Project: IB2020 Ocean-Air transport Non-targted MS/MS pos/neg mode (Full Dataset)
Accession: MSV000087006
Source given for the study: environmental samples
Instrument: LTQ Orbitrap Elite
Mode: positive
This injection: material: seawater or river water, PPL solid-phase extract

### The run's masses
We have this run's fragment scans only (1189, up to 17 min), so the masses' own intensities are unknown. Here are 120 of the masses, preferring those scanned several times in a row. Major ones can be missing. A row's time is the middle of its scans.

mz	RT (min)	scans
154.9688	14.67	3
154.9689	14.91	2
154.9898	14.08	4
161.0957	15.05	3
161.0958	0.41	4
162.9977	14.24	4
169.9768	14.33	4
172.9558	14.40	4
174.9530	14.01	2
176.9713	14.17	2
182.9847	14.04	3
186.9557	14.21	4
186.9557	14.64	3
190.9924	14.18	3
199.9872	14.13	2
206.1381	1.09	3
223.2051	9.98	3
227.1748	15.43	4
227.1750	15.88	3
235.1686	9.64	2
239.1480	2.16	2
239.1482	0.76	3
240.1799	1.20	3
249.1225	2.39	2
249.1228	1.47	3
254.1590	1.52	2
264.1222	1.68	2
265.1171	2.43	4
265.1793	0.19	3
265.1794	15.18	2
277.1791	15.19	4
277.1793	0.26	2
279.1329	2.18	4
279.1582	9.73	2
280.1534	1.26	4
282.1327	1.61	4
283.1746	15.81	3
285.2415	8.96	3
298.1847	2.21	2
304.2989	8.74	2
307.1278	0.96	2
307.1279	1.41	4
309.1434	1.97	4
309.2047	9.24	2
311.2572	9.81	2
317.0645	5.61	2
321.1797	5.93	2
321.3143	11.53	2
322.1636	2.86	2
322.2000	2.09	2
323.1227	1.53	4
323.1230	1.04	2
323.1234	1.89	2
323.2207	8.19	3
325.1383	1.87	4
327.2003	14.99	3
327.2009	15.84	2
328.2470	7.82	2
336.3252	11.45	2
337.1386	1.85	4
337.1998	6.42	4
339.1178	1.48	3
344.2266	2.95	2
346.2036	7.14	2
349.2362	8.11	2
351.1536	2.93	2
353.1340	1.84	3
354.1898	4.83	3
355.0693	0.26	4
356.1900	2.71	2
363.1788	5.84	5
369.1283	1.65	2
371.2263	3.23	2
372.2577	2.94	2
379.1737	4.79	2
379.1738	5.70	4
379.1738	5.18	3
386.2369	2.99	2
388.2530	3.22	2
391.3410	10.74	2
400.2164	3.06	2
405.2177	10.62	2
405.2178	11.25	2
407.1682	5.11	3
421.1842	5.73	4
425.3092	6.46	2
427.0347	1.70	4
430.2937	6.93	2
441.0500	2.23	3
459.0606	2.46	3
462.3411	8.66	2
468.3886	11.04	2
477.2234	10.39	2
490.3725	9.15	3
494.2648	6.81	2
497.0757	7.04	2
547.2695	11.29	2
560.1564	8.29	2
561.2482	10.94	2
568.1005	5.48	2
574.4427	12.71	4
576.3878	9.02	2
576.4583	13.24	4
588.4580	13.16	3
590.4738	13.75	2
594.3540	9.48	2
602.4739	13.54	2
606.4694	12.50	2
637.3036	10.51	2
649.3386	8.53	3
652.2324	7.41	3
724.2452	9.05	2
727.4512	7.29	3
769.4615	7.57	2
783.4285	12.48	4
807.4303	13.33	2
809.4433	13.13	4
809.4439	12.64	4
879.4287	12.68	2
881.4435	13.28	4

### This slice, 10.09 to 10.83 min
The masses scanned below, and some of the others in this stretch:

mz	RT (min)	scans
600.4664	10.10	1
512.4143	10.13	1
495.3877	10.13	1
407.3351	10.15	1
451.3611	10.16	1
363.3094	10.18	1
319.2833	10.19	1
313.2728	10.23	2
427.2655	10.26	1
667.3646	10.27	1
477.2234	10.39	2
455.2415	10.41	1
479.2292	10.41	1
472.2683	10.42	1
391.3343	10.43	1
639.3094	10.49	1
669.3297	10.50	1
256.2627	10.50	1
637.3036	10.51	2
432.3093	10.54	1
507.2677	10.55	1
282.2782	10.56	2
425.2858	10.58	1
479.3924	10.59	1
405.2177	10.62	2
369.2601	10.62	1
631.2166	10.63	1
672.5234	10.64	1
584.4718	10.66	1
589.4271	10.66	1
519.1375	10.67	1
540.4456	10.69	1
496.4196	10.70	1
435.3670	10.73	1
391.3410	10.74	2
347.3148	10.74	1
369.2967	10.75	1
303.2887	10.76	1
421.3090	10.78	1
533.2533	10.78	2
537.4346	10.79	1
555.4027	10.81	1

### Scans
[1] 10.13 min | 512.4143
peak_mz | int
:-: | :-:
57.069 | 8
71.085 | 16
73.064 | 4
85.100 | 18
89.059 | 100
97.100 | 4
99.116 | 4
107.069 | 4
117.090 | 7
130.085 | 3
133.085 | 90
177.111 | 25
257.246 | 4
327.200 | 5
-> [M+NH4]+ of C26H54O8; a weak lead is Dodecylheptaglycol, CCCCCCCCCCCCOCCOCCOCCOCCOCCOCCOCCO or something close to it. Likely class: Organooxygen compounds.
Peak formulas, by exact mass:
- 57.069 = C4H9+
- 71.085 = C5H11+
- 85.100 = C6H13+
- 89.059 = C4H9O2+
- 97.100 = C7H13+
- 107.069 = C4H11O3+
- 117.090 = C6H13O2+
- 133.085 = C6H13O3+
- 177.111 = C8H17O4+
- 257.246 = C16H33O2+
- 327.200 = C14H31O8+

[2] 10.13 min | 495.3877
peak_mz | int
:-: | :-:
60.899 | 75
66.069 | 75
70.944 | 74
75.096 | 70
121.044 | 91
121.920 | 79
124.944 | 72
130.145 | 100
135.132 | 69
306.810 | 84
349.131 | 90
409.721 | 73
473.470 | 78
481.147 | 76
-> Tentative composition C26H55O8+. This scan alone may not settle the call.

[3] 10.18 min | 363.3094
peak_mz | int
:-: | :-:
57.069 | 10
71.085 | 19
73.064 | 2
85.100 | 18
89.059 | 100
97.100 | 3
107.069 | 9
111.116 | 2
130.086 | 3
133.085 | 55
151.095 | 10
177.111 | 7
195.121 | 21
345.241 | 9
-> [M+H]+ of C20H42O5; a weak lead is 3,6,9,12-Tetraoxatetracosan-1-ol, CCCCCCCCCCCCOCCOCCOCCOCCO or something close to it. Likely class: Organooxygen compounds.
Peak formulas, by exact mass:
- 57.069 = C4H9+
- 71.085 = C5H11+
- 85.100 = C6H13+
- 107.069 = C4H11O3+
- 151.095 = C6H15O4+
- 195.121 = C8H19O5+

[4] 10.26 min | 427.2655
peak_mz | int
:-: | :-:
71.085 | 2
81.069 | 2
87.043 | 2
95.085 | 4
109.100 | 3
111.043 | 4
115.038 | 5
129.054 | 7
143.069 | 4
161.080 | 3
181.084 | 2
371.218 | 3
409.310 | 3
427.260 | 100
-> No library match. Ranked ion formulas (unconfirmed): C21H40NaO7+, score 0.17. By mass alone: 161.080 C7H13O4+, 143.069 C7H11O3+, 129.054 C6H9O3+, 115.038 C5H7O3+, 111.043 C6H7O2+, 109.100 C8H13+, 95.085 C7H11+, 87.043 C4H7O2+, 81.069 C6H9+, 71.085 C5H11+.

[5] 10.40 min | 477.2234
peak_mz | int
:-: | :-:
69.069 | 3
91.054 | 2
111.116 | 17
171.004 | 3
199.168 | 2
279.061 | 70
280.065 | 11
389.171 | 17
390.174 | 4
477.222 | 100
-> [M+Na]+ of C27H34O6; a weak lead is CC(C)C(=O)OCC(C)(C)C(OC(=O)c1ccccc1C(=O)OCc1ccccc1)C(C)C or something close to it. Likely class: Benzene and substituted derivatives.
Peak formulas, by exact mass:
- 69.069 = C5H9+
- 111.116 = C8H15+
- 279.061 = C15H12NaO4+
- 389.171 = C23H26NaO4+
- 477.222 = precursor

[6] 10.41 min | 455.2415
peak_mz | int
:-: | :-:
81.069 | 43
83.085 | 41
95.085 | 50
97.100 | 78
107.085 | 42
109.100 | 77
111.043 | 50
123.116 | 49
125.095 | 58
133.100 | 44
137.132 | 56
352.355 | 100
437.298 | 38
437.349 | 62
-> Comes out with scan 5, and the two masses fit one molecule, C27H34O6, as [M+Na]+ there and [M+H]+ here. The ion is then C27H35O6+.
Peak formulas, by exact mass:
- 81.069 = C6H9+
- 83.085 = C6H11+
- 95.085 = C7H11+
- 97.100 = C7H13+
- 107.085 = C8H11+
- 109.100 = C8H13+
- 111.043 = C6H7O2+
- 123.116 = C9H15+
- 125.095 = C8H13O+
- 133.100 = C10H13+
- 137.132 = C10H17+

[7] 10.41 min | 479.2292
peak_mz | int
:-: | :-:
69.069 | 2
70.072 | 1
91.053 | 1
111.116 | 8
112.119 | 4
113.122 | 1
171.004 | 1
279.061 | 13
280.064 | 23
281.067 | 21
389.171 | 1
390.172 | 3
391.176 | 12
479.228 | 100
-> Tentative composition C27H34NaO6+. What was isolated is the M+2 isotope of that ion.

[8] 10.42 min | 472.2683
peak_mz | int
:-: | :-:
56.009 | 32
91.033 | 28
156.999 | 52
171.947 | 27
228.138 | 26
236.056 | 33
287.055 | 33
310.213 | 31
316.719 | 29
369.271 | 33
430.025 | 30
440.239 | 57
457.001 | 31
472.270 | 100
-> Comes out with scan 5, and together they fit one molecule, C27H34O6, as [M+Na]+ there and [M+NH4]+ here. So this ion is probably C27H38NO6+.

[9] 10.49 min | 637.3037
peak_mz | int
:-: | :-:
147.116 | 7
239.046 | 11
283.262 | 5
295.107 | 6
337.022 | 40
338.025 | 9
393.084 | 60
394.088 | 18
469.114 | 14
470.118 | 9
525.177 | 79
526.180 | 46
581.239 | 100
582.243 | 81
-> Tentative composition C33H51O8P2+.
Peak formulas, by exact mass:
- 147.116 = C11H15+
- 239.046 = C11H12O4P+
- 295.107 = C15H20O4P+
- 337.022 = C11H15O8P2+
- 393.084 = C15H23O8P2+
- 469.114 = C21H27O8P2+
- 525.177 = C25H35O8P2+
- 581.239 = C29H43O8P2+
Candidates for C33H50O8P2 [M+H]+, with the chance of each:
- 47% CC(C)(C)c1ccc(OP2(=O)OCC3(CO2)COP(=O)(Oc2ccc(C(C)(C)C)cc2C(C)(C)C)OC3)c(C(C)(C)C)c1
- 53% other

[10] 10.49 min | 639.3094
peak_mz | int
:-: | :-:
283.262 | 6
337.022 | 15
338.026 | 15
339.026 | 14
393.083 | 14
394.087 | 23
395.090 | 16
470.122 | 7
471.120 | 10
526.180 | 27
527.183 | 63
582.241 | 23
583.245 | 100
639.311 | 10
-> Tentative composition C33H51O8P2+. What was isolated is the M+2 isotope of that ion.

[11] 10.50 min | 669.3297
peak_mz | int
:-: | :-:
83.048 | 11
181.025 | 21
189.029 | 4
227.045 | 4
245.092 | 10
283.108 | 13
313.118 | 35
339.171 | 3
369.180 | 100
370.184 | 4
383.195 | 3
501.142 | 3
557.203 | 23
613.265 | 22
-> Tentative composition C34H55O9P2+. The call may need more than this one scan.
Peak formulas, by exact mass:
- 83.048 = C5H7O+
- 181.025 = C5H10O5P+
- 245.092 = C11H18O4P+
- 283.108 = C14H20O4P+
- 313.118 = C15H22O5P+
- 369.180 = C19H30O5P+
- 557.203 = C26H39O9P2+
- 613.265 = C30H47O9P2+
Candidates for C34H54O9P2 [M+H]+, with the chance of each:
- 10% COP(=O)(OCC1(CO)COP(=O)(Oc2ccc(C(C)(C)C)cc2C(C)(C)C)OC1)Oc1ccc(C(C)(C)C)cc1C(C)(C)C (in silico)
- 90% other

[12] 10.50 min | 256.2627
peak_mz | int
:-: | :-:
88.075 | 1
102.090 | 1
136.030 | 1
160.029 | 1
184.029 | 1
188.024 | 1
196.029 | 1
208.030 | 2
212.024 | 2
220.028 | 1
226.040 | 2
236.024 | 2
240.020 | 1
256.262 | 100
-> Tentative composition C16H34NO+. This scan alone may not settle the call.

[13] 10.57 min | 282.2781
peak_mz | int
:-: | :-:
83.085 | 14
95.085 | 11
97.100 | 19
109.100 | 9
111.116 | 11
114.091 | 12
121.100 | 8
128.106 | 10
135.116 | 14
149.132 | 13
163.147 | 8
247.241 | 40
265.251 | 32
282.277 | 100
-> Tentatively the lipid FA 18:1 amide (C18H35NO, [M+H]+).
Peak formulas, by exact mass:
- 83.085 = C6H11+
- 95.085 = C7H11+
- 97.100 = C7H13+
- 109.100 = C8H13+
- 111.116 = C8H15+
- 114.091 = C6H12NO+
- 121.100 = C9H13+
- 128.106 = C7H14NO+
- 135.116 = C10H15+
- 149.132 = C11H17+
- 247.241 = C18H31+
- 265.251 = C18H33O+
- 282.277 = precursor

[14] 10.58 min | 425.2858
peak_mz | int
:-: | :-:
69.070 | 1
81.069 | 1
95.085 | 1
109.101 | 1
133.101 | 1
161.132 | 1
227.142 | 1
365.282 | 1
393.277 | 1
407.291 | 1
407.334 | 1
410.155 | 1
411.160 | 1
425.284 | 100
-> Tentative composition C22H42NaO6+. This scan alone may not settle the call.

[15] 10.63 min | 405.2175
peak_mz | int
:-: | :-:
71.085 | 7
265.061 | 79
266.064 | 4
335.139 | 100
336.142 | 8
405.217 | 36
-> Ion C23H34O4P+, likely [M+H]+ of C23H33O4P; structure open. Likely class: Organic phosphoric acids and derivatives.
Peak formulas, by exact mass:
- 71.085 = C5H11+
- 265.061 = C13H14O4P+
- 335.139 = C18H24O4P+
- 405.217 = precursor
Candidates for C23H33O4P [M+H]+, with the chance of each:
- 17% CCC(C)(C)c1ccc(OP(=O)(OC)Oc2ccc(C(C)(C)CC)cc2)cc1 (in silico)
- 83% other

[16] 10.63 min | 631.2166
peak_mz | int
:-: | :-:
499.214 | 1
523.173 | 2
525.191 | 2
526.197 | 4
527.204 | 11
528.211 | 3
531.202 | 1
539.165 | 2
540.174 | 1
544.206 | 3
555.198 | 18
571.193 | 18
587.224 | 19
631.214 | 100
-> Ion C36H31N4O7+, likely [M+H]+ of C36H30N4O7; structure open.
Peak formulas, by exact mass:
- 526.197 = C35H28NO4+
- 528.211 = C33H28N4O3+•
- 540.174 = C30H26N3O7+
- 544.206 = C33H28N4O4+•
- 555.198 = C34H27N4O4+
- 571.193 = C34H27N4O5+
- 587.224 = C35H31N4O5+
- 631.214 = precursor
Candidates for C36H30N4O7 [M+H]+, with the chance of each:
- 22% C=CC1=C(C(=O)OC)c2cc3[nH]c(cc4nc(c5c6[nH]c(cc1n2)c(C)c6C(=O)C5C(=O)OC)C(C=CC(=O)O)=C4C)c(C)c3C=C
- 78% other

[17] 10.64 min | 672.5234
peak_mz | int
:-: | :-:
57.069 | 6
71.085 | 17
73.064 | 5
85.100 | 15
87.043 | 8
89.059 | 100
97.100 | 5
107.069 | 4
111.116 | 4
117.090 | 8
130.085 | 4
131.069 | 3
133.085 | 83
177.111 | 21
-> [M+NH4]+ of C34H70O11; a weak lead is CCCCCCCCCCCCCCOCCOCCOCCOCCOCCOCCOCCOCCOCCOCCO or something close to it. Likely class: Organooxygen compounds.
Peak formulas, by exact mass:
- 57.069 = C4H9+
- 71.085 = C5H11+
- 73.064 = C4H9O+
- 85.100 = C6H13+
- 87.043 = C4H7O2+
- 89.059 = C4H9O2+
- 97.100 = C7H13+
- 107.069 = C4H11O3+
- 117.090 = C6H13O2+
- 133.085 = C6H13O3+
- 177.111 = C8H17O4+
Candidates for C34H70O11 [M+NH4]+, with the chance of each:
- 44% CCCCCCCCCCCCCCOCCOCCOCCOCCOCCOCCOCCOCCOCCOCCO
- 56% other

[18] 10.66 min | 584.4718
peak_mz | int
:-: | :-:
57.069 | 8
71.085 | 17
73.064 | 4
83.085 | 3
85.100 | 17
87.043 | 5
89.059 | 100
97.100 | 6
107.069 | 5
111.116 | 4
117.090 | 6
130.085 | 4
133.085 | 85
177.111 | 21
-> [M+NH4]+ of C30H62O9; a weak lead is CCCCCCCCCCCCCCOCCOCCOCCOCCOCCOCCOCCOCCO or something close to it. Likely class: Organooxygen compounds.
Peak formulas, by exact mass:
- 57.069 = C4H9+
- 71.085 = C5H11+
- 73.064 = C4H9O+
- 85.100 = C6H13+
- 87.043 = C4H7O2+
- 89.059 = C4H9O2+
- 97.100 = C7H13+
- 107.069 = C4H11O3+
- 117.090 = C6H13O2+
- 133.085 = C6H13O3+
- 177.111 = C8H17O4+

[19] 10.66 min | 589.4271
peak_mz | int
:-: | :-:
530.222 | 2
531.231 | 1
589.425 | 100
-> Appears at about the same time as scan 18, and the two masses fit one molecule, C30H62O9, as [M+NH4]+ there and [M+Na]+ here. That would make the ion C30H62NaO9+.

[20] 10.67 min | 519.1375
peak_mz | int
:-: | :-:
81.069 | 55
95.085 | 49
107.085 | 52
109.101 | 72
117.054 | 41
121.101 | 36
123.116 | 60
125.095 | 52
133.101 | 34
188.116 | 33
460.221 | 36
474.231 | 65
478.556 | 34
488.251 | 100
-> Reads as siloxane background ion. This scan alone may not settle the call.

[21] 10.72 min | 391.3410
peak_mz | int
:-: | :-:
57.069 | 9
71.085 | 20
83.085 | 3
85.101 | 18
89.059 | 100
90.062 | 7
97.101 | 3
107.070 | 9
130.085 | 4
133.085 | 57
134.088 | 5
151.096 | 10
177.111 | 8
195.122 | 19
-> [M+H]+ of C22H46O5; a weak lead is 2-[2-[2-(2-tetradecoxyethoxy)ethoxy]ethoxy]ethanol, CCCCCCCCCCCCCCOCCOCCOCCOCCO or something close to it. Likely class: Organooxygen compounds.
Peak formulas, by exact mass:
- 57.069 = C4H9+
- 71.085 = C5H11+
- 85.101 = C6H13+
- 107.070 = C4H11O3+
- 151.096 = C6H15O4+
- 195.122 = C8H19O5+

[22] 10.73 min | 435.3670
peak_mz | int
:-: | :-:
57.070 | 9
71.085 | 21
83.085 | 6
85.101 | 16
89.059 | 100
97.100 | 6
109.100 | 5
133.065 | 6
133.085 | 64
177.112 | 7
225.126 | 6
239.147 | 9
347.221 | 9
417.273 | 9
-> [M+H]+ of C24H50O6; a weak lead is CCCCCCCCCCCCCCOCCOCCOCCOCCOCCO or something close to it. Likely class: Organooxygen compounds.
Peak formulas, by exact mass:
- 57.070 = C4H9+
- 71.085 = C5H11+
- 83.085 = C6H11+
- 85.101 = C6H13+
- 97.100 = C7H13+
- 109.100 = C8H13+
- 239.147 = C10H23O6+

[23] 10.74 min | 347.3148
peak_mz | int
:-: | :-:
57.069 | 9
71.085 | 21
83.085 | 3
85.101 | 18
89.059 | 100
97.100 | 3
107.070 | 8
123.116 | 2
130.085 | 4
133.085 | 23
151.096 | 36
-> [M+H]+ of C20H42O4; probably 2-[2-(2-tetradecoxyethoxy)ethoxy]ethanol, CCCCCCCCCCCCCCOCCOCCOCCO or a near isomer. Likely class: Organooxygen compounds.
Peak formulas, by exact mass:
- 57.069 = C4H9+
- 71.085 = C5H11+
- 85.101 = C6H13+
- 107.070 = C4H11O3+
- 151.096 = C6H15O4+

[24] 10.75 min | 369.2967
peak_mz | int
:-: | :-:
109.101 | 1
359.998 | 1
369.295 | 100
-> Appears at about the same time as scan 23, and together they fit one molecule, C20H42O4, as [M+H]+ there and [M+Na]+ here. That would make the ion C20H42NaO4+.

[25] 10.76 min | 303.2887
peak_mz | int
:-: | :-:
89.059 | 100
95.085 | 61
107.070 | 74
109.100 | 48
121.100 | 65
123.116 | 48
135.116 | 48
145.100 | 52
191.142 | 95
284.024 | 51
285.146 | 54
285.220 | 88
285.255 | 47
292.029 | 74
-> The ion is C18H39O3+. This scan alone may not settle the call.

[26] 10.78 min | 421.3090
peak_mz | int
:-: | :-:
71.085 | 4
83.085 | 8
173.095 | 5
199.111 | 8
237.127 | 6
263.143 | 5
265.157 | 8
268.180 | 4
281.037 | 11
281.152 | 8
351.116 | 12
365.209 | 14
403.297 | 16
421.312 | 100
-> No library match. No confident formula. Losses from the precursor: H2O to 403.297. By mass alone: 83.085 C6H11+, 71.085 C5H11+.

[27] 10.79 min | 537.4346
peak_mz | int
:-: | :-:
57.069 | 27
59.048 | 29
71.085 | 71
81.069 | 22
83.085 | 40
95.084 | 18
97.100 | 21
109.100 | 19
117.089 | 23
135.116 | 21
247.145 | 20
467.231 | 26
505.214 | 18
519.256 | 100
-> Ion C29H61O8+, likely [M+H]+ of C29H60O8; structure open. Likely class: Organooxygen compounds. This scan alone may not settle the call.
Peak formulas, by exact mass:
- 57.069 = C4H9+
- 59.048 = C3H7O+
- 71.085 = C5H11+
- 81.069 = C6H9+
- 83.085 = C6H11+
- 95.084 = C7H11+
- 97.100 = C7H13+
- 109.100 = C8H13+
- 117.089 = C6H13O2+
- 135.116 = C10H15+
Candidates for C29H60O8 [M+H]+, with the chance of each:
- 10% CCCCCCCCOCC(C)OCC(C)OCC(C)OCC(C)OCC(C)OCC(C)OCC(C)O (in silico)
- 90% other

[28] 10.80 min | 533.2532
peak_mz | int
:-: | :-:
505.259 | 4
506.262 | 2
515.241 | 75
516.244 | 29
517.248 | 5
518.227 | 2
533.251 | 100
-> Tentative composition C33H33N4O3+.
Peak formulas, by exact mass:
- 515.241 = C33H31N4O2+
- 533.251 = precursor

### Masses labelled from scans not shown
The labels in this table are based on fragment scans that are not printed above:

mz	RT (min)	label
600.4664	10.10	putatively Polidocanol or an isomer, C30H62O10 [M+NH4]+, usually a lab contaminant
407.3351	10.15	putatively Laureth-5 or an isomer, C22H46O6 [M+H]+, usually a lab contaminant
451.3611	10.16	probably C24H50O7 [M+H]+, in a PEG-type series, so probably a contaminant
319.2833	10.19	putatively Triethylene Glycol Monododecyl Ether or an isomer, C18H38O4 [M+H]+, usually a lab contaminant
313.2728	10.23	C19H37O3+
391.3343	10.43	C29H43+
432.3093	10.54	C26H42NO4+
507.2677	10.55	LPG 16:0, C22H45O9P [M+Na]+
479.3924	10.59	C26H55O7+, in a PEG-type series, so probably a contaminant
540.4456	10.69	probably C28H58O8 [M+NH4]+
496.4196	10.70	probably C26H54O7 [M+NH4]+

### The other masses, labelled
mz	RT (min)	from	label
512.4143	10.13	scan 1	tentatively Dodecylheptaglycol or an isomer, C26H54O8 [M+NH4]+, usually a lab contaminant
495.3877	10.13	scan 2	tentatively C26H55O8+, in a PEG-type series, so probably a contaminant
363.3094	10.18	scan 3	tentatively 3,6,9,12-Tetraoxatetracosan-1-ol or an isomer, C20H42O5 [M+H]+, usually a lab contaminant
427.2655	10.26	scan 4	unlabelled
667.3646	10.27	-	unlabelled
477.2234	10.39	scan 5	tentatively CC(C)C(=O)OCC(C)(C)C(OC(=O)c1ccccc1C(=O)OCc1ccccc1)C(C)C or an isomer, C27H34O6 [M+Na]+, usually a lab contaminant
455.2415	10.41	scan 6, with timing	probably [M+H]+ of the molecule that gives 477.2234 (C27H34O6), usually a lab contaminant
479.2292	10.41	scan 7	perhaps an isotope peak of C27H34NaO6+
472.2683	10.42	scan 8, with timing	probably [M+NH4]+ of the molecule that gives 477.2234 (C27H34O6), usually a lab contaminant
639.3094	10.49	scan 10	perhaps an isotope peak of C33H51O8P2+
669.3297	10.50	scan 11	tentatively C34H55O9P2+
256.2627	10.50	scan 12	tentatively C16H34NO+
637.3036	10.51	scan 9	tentatively C33H51O8P2+
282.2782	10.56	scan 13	tentatively FA 18:1 amide, C18H35NO [M+H]+, usually a lab contaminant
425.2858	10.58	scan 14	tentatively C22H42NaO6+
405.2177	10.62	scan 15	probably C23H33O4P [M+H]+
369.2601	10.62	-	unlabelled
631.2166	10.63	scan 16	probably C36H30N4O7 [M+H]+
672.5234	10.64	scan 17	tentatively CCCCCCCCCCCCCCOCCOCCOCCOCCOCCOCCOCCOCCOCCOCCO or an isomer, C34H70O11 [M+NH4]+, usually a lab contaminant
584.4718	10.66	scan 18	tentatively CCCCCCCCCCCCCCOCCOCCOCCOCCOCCOCCOCCOCCO or an isomer, C30H62O9 [M+NH4]+, usually a lab contaminant
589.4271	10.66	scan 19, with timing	probably [M+Na]+ of the molecule that gives 584.4718 (tentatively CCCCCCCCCCCCCCOCCOCCOCCOCCOCCOCCOCCOCCO or an isomer), usually a lab contaminant
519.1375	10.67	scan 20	probably a siloxane background ion
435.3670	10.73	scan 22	tentatively CCCCCCCCCCCCCCOCCOCCOCCOCCOCCO or an isomer, C24H50O6 [M+H]+, usually a lab contaminant
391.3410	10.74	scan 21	tentatively 2-[2-[2-(2-tetradecoxyethoxy)ethoxy]ethoxy]ethanol or an isomer, C22H46O5 [M+H]+, usually a lab contaminant
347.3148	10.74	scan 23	likely 2-[2-(2-tetradecoxyethoxy)ethoxy]ethanol or an isomer, C20H42O4 [M+H]+, usually a lab contaminant
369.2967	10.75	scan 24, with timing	probably [M+Na]+ of the molecule that gives 347.3148 (likely 2-[2-(2-tetradecoxyethoxy)ethoxy]ethanol or an isomer), usually a lab contaminant
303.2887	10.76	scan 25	probably C18H39O3+, in a PEG-type series, so probably a contaminant
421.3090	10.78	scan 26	unlabelled
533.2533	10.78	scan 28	tentatively C33H33N4O3+
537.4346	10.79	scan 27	probably C29H60O8 [M+H]+
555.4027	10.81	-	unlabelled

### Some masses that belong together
- At 10.39 min, 3 masses probably come from one molecule, tentatively CC(C)C(=O)OCC(C)(C)C(OC(=O)c1ccccc1C(=O)OCc1ccccc1)C(C)C or an isomer (C27H34O6), usually a lab contaminant: 477.2234 [M+Na]+, 455.2415 [M+H]+ and 472.2683 [M+NH4]+.
- At 10.66 min, 2 masses probably come from one molecule, tentatively CCCCCCCCCCCCCCOCCOCCOCCOCCOCCOCCOCCOCCO or an isomer (C30H62O9), usually a lab contaminant: 584.4718 [M+NH4]+ and 589.4271 [M+Na]+.
- At 10.74 min, 2 masses probably come from one molecule, likely 2-[2-(2-tetradecoxyethoxy)ethoxy]ethanol or an isomer (C20H42O4), usually a lab contaminant: 347.3148 [M+H]+ and 369.2967 [M+Na]+.